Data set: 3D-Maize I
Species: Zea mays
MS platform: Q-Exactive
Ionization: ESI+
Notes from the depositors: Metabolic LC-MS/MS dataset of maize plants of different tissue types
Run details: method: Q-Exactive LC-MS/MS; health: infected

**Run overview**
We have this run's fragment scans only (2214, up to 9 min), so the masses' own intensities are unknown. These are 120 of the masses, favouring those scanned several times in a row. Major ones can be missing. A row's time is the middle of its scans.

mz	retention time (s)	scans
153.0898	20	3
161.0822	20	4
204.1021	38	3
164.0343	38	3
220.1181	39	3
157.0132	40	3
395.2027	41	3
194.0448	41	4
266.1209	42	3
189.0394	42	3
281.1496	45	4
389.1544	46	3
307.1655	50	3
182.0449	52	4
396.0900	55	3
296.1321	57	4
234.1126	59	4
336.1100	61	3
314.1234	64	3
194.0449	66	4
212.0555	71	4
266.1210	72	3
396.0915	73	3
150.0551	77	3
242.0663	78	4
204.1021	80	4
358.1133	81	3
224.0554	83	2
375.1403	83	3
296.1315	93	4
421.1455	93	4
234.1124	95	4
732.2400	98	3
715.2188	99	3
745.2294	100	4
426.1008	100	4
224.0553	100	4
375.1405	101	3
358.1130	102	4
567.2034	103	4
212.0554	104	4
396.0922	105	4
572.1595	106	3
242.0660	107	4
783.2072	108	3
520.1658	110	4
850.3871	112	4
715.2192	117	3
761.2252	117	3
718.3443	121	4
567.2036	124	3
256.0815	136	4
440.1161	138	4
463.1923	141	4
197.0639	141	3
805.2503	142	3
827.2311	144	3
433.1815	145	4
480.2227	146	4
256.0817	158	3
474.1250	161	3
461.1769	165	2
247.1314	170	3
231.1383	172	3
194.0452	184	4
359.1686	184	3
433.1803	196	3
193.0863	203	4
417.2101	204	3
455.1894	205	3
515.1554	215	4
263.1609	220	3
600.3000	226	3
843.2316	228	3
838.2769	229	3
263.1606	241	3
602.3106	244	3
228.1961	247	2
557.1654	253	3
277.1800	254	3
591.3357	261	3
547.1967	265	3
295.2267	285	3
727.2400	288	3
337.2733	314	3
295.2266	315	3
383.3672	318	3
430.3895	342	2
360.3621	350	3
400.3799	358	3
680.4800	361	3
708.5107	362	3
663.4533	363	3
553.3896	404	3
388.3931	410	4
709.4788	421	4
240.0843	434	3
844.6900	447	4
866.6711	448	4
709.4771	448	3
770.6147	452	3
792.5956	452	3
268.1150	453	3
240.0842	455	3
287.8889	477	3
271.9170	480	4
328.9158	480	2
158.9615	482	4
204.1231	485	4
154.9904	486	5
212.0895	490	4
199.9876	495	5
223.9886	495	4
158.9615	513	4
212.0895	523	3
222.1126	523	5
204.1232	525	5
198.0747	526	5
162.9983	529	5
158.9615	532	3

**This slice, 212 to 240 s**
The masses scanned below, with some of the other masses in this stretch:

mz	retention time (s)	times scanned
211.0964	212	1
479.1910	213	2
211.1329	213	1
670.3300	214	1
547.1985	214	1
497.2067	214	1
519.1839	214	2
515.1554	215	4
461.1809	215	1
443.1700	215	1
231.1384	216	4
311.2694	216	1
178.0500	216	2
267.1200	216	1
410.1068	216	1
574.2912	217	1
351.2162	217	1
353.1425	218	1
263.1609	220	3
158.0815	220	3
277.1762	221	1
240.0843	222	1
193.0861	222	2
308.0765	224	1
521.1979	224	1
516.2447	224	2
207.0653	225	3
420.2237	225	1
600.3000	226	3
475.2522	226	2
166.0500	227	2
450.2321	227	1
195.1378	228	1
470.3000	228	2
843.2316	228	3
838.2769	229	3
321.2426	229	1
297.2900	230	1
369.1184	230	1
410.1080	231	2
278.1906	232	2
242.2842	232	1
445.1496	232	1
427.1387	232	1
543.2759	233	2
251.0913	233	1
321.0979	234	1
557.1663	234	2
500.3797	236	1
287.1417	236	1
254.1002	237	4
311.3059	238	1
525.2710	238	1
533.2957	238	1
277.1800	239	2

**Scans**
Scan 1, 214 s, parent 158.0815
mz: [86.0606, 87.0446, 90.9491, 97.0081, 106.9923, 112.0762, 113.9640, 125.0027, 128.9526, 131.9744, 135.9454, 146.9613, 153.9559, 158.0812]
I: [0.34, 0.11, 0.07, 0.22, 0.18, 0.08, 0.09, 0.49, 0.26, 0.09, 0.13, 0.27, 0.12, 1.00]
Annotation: Tentative composition C7H12NO3+. This ion alone may not settle the call. Much of the strong signal is not assigned to this ion.

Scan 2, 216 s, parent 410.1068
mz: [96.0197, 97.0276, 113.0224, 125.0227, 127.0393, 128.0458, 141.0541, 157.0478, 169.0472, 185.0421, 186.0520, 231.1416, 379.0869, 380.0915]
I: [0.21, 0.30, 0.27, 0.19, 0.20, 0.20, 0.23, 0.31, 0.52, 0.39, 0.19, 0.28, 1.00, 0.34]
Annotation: Small ions: 127.0393 C6H7O3+, 96.0197 C3H2N3O+.

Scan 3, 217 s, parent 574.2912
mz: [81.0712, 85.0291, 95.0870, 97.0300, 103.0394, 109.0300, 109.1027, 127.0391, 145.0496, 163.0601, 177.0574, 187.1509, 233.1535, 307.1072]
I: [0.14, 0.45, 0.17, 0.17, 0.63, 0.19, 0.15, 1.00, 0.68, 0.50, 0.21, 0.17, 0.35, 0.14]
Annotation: Small ions: 127.0391 C6H7O3+, 103.0394 C4H7O3+, 85.0291 C4H5O2+.

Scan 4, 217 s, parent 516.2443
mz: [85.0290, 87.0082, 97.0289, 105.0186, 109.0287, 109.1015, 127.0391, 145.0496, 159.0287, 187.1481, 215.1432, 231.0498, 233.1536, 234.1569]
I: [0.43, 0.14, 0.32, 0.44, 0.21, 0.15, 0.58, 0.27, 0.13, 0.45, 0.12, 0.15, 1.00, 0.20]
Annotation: C24H38NO11+; most likely C24H34O11 as [M+NH4]+. No structure assigned. Confidence 0.93.
Peaks: 85.0290 = C4H5O2+; 87.0082 = C3H3O3+; 97.0289 = C5H5O2+; 105.0186 = C3H5O4+; 109.0287 = C6H5O2+; 109.1015 = C8H13+; 127.0391 = C6H7O3+; 145.0496 = C6H9O4+; 159.0287 = C6H7O5+; 187.1481 = C14H19+; 215.1432 = C15H19O+; 231.0498 = C9H11O7+; 233.1536 = C15H21O2+

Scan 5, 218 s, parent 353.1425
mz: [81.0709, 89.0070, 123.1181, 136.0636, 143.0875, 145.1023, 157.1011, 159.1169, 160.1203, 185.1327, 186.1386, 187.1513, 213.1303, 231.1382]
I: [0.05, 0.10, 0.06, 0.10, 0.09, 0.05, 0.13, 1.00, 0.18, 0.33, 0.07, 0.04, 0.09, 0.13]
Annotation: Tentative composition C18H25O5S+. Confidence 0.80.
Peaks: 81.0709 = C6H9+; 123.1181 = C9H15+; 145.1023 = C11H13+; 157.1011 = C12H13+; 159.1169 = C12H15+; 185.1327 = C14H17+; 213.1303 = C12H21OS+; 231.1382 = C15H19O2+

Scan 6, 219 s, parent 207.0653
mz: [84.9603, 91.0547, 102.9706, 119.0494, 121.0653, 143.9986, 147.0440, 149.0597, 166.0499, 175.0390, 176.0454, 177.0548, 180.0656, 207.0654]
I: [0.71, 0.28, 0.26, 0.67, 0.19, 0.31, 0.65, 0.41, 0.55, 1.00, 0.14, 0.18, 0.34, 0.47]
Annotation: Likely Sinapic acid, COc1cc(C=CC(=O)O)cc(OC)c1O or a close isomer (C11H12O5, [M+H-H2O]+). Confidence 0.77.
Peaks: 91.0547 = C7H7+; 119.0494 = C8H7O+; 121.0653 = C8H9O+; 147.0440 = C9H7O2+; 149.0597 = C9H9O2+; 175.0390 = C10H7O3+; 177.0548 = C10H9O3+; 207.0654 = C11H11O4+ (precursor)
Chance of each structure: Sinapic acid, COc1cc(C=CC(=O)O)cc(OC)c1O as [M+H-H2O]+: 0.24; 4-methoxy-8h-[1,3]dioxolo[4,5-h]chromene, COc1cc2c(c3c1OCO3)OCC=C2 as [M+H]+: 0.04; something else: 0.72

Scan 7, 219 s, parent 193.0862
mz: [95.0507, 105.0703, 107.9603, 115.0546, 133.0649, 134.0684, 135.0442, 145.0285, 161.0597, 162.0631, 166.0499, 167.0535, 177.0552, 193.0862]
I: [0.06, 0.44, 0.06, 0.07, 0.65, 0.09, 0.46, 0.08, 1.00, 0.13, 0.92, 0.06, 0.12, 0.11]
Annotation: Likely Sinapyl alcohol, COc1cc(C=CCO)cc(OC)c1O or a close isomer (C11H14O4, [M+H-H2O]+). Confidence 0.74. Likely class: Phenols.
Peaks: 105.0703 = C8H9+; 115.0546 = C9H7+; 133.0649 = C9H9O+; 135.0442 = C8H7O2+; 145.0285 = C9H5O2+; 161.0597 = C10H9O2+; 177.0552 = C10H9O3+; 193.0862 = C11H13O3+ (precursor)
Chance of each structure for C11H14O4 [M+H-H2O]+: Sinapyl alcohol, COc1cc(C=CCO)cc(OC)c1O: 0.18; something else: 0.82

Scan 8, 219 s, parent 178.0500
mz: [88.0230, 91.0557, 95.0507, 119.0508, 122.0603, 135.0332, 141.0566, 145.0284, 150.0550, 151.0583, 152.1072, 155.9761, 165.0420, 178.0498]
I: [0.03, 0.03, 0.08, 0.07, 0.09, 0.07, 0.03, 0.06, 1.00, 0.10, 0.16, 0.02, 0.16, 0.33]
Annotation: C9H8NO3+; most likely C9H7NO3 as [M+H]+. No structure assigned. This scan alone may not settle the call. Confidence 0.81.
Peaks: 122.0603 = C7H8NO+; 150.0550 = C8H8NO2+; 165.0420 = C8H7NO3+•; 178.0498 = C9H8NO3+ (precursor)

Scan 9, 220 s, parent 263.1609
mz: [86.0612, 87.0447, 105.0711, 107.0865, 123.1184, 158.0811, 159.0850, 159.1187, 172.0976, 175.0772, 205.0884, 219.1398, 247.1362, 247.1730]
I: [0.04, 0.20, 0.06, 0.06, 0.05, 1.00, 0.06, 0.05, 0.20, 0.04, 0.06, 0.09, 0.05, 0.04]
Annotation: Tentative composition C11H23N2O5+. This scan alone may not settle the call. Confidence 0.78.
Peaks: 86.0612 = C4H8NO+; 87.0447 = C4H7O2+; 105.0711 = C8H9+; 107.0865 = C8H11+; 158.0811 = C7H12NO3+; 172.0976 = C8H14NO3+

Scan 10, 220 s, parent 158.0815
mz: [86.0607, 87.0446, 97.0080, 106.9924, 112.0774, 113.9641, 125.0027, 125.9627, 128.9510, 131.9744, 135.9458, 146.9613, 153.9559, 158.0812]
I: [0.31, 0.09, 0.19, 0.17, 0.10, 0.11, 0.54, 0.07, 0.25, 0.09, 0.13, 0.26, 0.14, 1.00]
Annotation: The ion is C7H12NO3+. This ion alone may not settle the call. Much of the strong signal is not assigned to this ion.

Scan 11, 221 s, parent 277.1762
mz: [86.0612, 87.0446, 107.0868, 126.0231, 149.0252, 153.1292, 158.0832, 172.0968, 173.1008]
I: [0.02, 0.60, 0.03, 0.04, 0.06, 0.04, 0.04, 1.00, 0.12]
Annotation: Tentative composition C12H25N2O5+. Confidence 0.90.
Peaks: 87.0446 = C4H7O2+; 172.0968 = C8H14NO3+

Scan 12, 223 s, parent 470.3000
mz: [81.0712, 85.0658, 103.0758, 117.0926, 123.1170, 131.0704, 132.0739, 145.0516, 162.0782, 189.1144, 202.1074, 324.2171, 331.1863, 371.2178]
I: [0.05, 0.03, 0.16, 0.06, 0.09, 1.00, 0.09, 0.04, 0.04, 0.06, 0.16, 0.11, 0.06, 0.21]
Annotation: Small ions: 131.0704 C6H11O3+, 123.1170 C9H15+, 103.0758 C5H11O2+.

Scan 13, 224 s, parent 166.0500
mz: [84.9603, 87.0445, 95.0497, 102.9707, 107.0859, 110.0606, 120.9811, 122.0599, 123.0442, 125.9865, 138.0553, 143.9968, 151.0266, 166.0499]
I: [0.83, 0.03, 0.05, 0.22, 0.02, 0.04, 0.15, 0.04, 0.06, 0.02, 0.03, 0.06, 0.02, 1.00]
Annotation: The ion is C8H8NO3+. Possibly formed in the source. Much of the strong signal is not assigned to this ion.

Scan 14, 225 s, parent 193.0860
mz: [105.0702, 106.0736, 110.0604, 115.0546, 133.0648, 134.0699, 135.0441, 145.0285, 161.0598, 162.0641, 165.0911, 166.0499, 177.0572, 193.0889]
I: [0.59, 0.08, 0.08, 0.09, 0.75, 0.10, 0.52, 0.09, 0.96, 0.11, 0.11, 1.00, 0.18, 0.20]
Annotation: The ion is C11H13O3+. Confidence 1.00. Likely class: Phenols.
Peaks: 105.0702 = C8H9+; 115.0546 = C9H7+; 133.0648 = C9H9O+; 135.0441 = C8H7O2+; 145.0285 = C9H5O2+; 161.0598 = C10H9O2+; 165.0911 = C10H13O2+

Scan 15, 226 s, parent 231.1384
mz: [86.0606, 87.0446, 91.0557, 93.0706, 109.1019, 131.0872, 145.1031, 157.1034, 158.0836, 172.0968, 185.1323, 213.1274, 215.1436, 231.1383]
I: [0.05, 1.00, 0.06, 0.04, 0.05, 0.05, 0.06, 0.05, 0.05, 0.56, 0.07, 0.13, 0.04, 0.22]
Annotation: Precursor loses H2O to 213.1274. Small ions: 87.0446 C4H7O2+.

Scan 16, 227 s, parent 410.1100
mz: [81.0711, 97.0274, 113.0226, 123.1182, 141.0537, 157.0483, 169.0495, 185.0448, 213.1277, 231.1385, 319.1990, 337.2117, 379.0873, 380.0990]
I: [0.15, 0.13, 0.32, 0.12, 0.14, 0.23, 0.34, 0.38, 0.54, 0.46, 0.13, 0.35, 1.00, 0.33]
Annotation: Precursor loses CH2O to 380.0990.

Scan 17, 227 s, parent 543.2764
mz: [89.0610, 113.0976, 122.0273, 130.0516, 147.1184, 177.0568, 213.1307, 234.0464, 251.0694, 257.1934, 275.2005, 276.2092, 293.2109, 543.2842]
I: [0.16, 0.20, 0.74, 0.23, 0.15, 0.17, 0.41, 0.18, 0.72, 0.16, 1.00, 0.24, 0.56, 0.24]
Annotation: No confident match or formula.

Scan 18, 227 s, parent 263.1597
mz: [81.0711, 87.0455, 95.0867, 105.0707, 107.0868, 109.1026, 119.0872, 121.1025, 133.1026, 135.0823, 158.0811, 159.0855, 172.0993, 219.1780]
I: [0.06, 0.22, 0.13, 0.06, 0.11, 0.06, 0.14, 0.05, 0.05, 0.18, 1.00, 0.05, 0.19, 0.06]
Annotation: Tentative composition C11H23N2O5+. This scan alone may not settle the call. Confidence 0.81.
Peaks: 81.0711 = C6H9+; 95.0867 = C7H11+; 105.0707 = C8H9+; 158.0811 = C7H12NO3+; 172.0993 = C11H12N2+•

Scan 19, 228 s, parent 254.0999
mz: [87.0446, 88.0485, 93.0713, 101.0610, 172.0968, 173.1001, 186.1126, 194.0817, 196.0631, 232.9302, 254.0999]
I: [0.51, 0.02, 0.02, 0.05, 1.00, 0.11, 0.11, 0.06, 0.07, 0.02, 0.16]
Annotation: Tentatively 2-[acetyl(2-acetyloxyethyl)amino]ethyl acetate, CC(=O)OCCN(CCOC(C)=O)C(C)=O (C10H17NO5, [M+Na]+). Confidence 0.64. Likely class: Carboxylic acids and derivatives.
Peaks: 87.0446 = C4H7O2+; 172.0968 = C8H14NO3+; 186.1126 = C9H16NO3+; 194.0817 = C10H12NO3+; 254.0999 = C10H17NNaO5+ (precursor)
Chance of each structure for C10H17NO5 [M+Na]+: 2-[acetyl(2-acetyloxyethyl)amino]ethyl acetate, CC(=O)OCCN(CCOC(C)=O)C(C)=O: 0.64; something else: 0.36

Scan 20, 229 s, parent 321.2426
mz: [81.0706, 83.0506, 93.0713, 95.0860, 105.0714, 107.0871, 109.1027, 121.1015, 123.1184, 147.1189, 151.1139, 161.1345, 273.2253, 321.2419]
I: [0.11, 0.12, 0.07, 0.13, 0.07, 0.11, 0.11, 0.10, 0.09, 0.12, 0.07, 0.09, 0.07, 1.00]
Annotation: The ion is C20H33O3+.

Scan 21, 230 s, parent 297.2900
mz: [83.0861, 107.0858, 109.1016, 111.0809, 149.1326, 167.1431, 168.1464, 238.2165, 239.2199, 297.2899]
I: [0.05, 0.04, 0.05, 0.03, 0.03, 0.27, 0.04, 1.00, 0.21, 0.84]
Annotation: The ion is C18H37N2O+. Confidence 1.00.
Peaks: 83.0861 = C6H11+; 109.1016 = C8H13+; 167.1431 = C11H19O+; 238.2165 = C15H28NO+; 297.2899 = C18H37N2O+ (precursor)

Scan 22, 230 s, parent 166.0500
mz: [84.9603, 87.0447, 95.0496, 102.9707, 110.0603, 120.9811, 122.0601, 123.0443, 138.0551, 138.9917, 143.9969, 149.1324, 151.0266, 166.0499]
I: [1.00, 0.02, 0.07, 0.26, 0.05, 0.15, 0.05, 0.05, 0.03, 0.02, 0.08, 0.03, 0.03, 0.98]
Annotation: Probably not a sample metabolite as such: calcium adduct ion, CaC2H12N3O3+. Confidence 0.59.

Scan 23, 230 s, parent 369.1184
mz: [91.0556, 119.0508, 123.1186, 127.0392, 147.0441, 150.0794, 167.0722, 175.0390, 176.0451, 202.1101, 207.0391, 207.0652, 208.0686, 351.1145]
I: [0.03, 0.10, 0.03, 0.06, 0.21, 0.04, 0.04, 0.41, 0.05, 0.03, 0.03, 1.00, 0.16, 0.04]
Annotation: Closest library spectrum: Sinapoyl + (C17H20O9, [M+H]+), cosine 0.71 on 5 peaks; too weak to name it. Precursor loses C6H10O5 to 207.0652. Small ions: 127.0392 C6H7O3+.

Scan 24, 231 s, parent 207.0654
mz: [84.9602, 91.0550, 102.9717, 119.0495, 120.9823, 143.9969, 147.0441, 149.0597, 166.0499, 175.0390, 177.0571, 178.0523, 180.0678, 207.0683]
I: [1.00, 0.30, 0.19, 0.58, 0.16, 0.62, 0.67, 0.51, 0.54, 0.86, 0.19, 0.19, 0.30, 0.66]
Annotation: Precursor loses CH4O to 175.0390, C2H4O2 to 147.0441. Small ions: 91.0550 C7H7+. Possible markers: 91.0550 (benzyl or tropylium).

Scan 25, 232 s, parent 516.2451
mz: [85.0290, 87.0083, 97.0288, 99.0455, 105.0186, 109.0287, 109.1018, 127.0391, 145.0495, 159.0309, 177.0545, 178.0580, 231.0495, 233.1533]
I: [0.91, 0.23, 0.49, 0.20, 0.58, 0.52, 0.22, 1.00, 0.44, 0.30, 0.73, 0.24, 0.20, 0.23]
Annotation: Tentative composition C24H38NO11+. Confidence 0.78.
Peaks: 85.0290 = C4H5O2+; 87.0083 = C3H3O3+; 97.0288 = C5H5O2+; 105.0186 = C3H5O4+; 109.0287 = C6H5O2+; 109.1018 = C8H13+; 127.0391 = C6H7O3+; 145.0495 = C6H9O4+; 159.0309 = C9H5NO2+•; 177.0545 = C10H9O3+; 231.0495 = C9H11O7+; 233.1533 = C15H21O2+

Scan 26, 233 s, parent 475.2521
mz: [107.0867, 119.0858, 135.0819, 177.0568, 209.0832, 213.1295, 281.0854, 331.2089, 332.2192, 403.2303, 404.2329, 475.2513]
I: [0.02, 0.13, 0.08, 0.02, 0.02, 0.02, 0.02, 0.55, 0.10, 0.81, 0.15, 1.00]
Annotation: C21H40NaO10+; most likely C21H40O10 as [M+Na]+. No structure assigned. This scan alone may not settle the call. Confidence 0.76.
Peaks: 119.0858 = C9H11+; 331.2089 = C15H32NaO6+; 403.2303 = C18H36NaO8+; 475.2513 = C21H40NaO10+ (precursor)

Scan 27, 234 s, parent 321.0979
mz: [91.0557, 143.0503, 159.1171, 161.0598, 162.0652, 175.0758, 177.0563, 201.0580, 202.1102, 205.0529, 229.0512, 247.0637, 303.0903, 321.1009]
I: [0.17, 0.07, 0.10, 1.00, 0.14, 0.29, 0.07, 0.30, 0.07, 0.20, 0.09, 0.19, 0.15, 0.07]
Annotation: Tentative composition C16H17O7+. This scan alone may not settle the call. Confidence 0.84.
Peaks: 143.0503 = C10H7O+; 159.1171 = C12H15+; 161.0598 = C10H9O2+; 175.0758 = C11H11O2+; 321.1009 = C16H17O7+ (precursor)

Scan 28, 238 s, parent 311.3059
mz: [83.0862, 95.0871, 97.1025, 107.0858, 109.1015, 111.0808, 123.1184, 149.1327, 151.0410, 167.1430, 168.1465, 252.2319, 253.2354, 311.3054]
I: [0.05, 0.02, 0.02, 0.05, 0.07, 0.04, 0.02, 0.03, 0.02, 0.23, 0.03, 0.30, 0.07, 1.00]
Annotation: The ion is C19H39N2O+. Confidence 0.95.
Peaks: 83.0862 = C6H11+; 107.0858 = C8H11+; 109.1015 = C8H13+; 111.0808 = C7H11O+; 149.1327 = C11H17+; 167.1430 = C11H19O+; 252.2319 = C16H30NO+; 311.3054 = C19H39N2O+ (precursor)

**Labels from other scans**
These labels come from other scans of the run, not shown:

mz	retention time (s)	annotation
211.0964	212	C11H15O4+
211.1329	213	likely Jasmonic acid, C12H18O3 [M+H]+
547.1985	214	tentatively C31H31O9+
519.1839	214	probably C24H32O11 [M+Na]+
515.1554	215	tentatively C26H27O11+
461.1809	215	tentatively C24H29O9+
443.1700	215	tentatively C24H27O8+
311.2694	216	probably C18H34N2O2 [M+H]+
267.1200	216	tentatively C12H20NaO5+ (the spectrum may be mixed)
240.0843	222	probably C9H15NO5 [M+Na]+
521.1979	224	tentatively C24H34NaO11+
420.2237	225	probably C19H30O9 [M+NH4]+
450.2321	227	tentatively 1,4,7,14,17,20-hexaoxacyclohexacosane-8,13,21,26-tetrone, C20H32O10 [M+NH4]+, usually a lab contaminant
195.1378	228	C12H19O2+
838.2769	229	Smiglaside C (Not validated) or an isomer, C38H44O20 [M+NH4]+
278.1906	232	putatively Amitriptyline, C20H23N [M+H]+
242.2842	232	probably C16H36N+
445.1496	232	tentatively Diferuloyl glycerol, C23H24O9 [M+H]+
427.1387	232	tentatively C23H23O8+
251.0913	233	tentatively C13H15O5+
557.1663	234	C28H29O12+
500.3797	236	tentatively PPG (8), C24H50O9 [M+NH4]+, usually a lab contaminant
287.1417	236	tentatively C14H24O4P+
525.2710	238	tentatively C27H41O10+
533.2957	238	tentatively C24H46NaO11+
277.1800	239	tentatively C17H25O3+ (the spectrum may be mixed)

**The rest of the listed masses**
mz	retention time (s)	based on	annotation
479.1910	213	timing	probably [M+H-H2O]+ of the molecule that gives 519.1839 (C24H32O11)
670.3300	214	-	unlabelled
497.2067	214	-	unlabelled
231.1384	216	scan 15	unlabelled
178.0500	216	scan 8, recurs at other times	probably C9H7NO3 [M+H]+ (perhaps background, or a peak's tail)
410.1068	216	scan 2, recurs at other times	unlabelled (perhaps background, or a peak's tail)
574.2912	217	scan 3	unlabelled
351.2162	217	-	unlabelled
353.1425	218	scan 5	tentatively C18H25O5S+
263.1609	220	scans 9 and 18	tentatively C11H23N2O5+
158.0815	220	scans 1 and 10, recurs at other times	tentatively C7H12NO3+ (the spectrum may be mixed) (perhaps background, or a peak's tail)
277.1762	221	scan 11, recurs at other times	tentatively C12H25N2O5+ (perhaps background, or a peak's tail)
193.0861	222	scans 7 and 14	likely Sinapyl alcohol or an isomer, C11H14O4 [M+H-H2O]+
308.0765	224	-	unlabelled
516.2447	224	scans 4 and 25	probably C24H34O11 [M+NH4]+
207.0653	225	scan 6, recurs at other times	likely Sinapic acid or an isomer, C11H12O5 [M+H-H2O]+ (perhaps background, or a peak's tail)
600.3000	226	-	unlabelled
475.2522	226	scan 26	probably C21H40O10 [M+Na]+
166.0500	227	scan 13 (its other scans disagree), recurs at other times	probably C8H8NO3+ (the spectrum may be mixed) (perhaps background, or a peak's tail)
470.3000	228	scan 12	unlabelled
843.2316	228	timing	probably [M+Na]+ of the molecule that gives 838.2769 (Smiglaside C (Not validated) or an isomer)
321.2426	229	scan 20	probably C20H33O3+
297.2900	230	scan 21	C18H37N2O+
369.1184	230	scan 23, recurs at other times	unlabelled (perhaps background, or a peak's tail)
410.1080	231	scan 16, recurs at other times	unlabelled (perhaps background, or a peak's tail)
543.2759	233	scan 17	unlabelled
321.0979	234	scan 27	tentatively C16H17O7+
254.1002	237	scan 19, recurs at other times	tentatively 2-[acetyl(2-acetyloxyethyl)amino]ethyl acetate, C10H17NO5 [M+Na]+, usually a lab contaminant (perhaps background, or a peak's tail)
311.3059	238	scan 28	C19H39N2O+

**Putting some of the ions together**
- At 214 s, 2 masses probably come from one molecule, C24H32O11: 519.1839 [M+Na]+ and 479.1910 [M+H-H2O]+.
- At 229 s, 2 masses probably come from one molecule, Smiglaside C (Not validated) or an isomer (C38H44O20): 838.2769 [M+NH4]+ and 843.2316 [M+Na]+.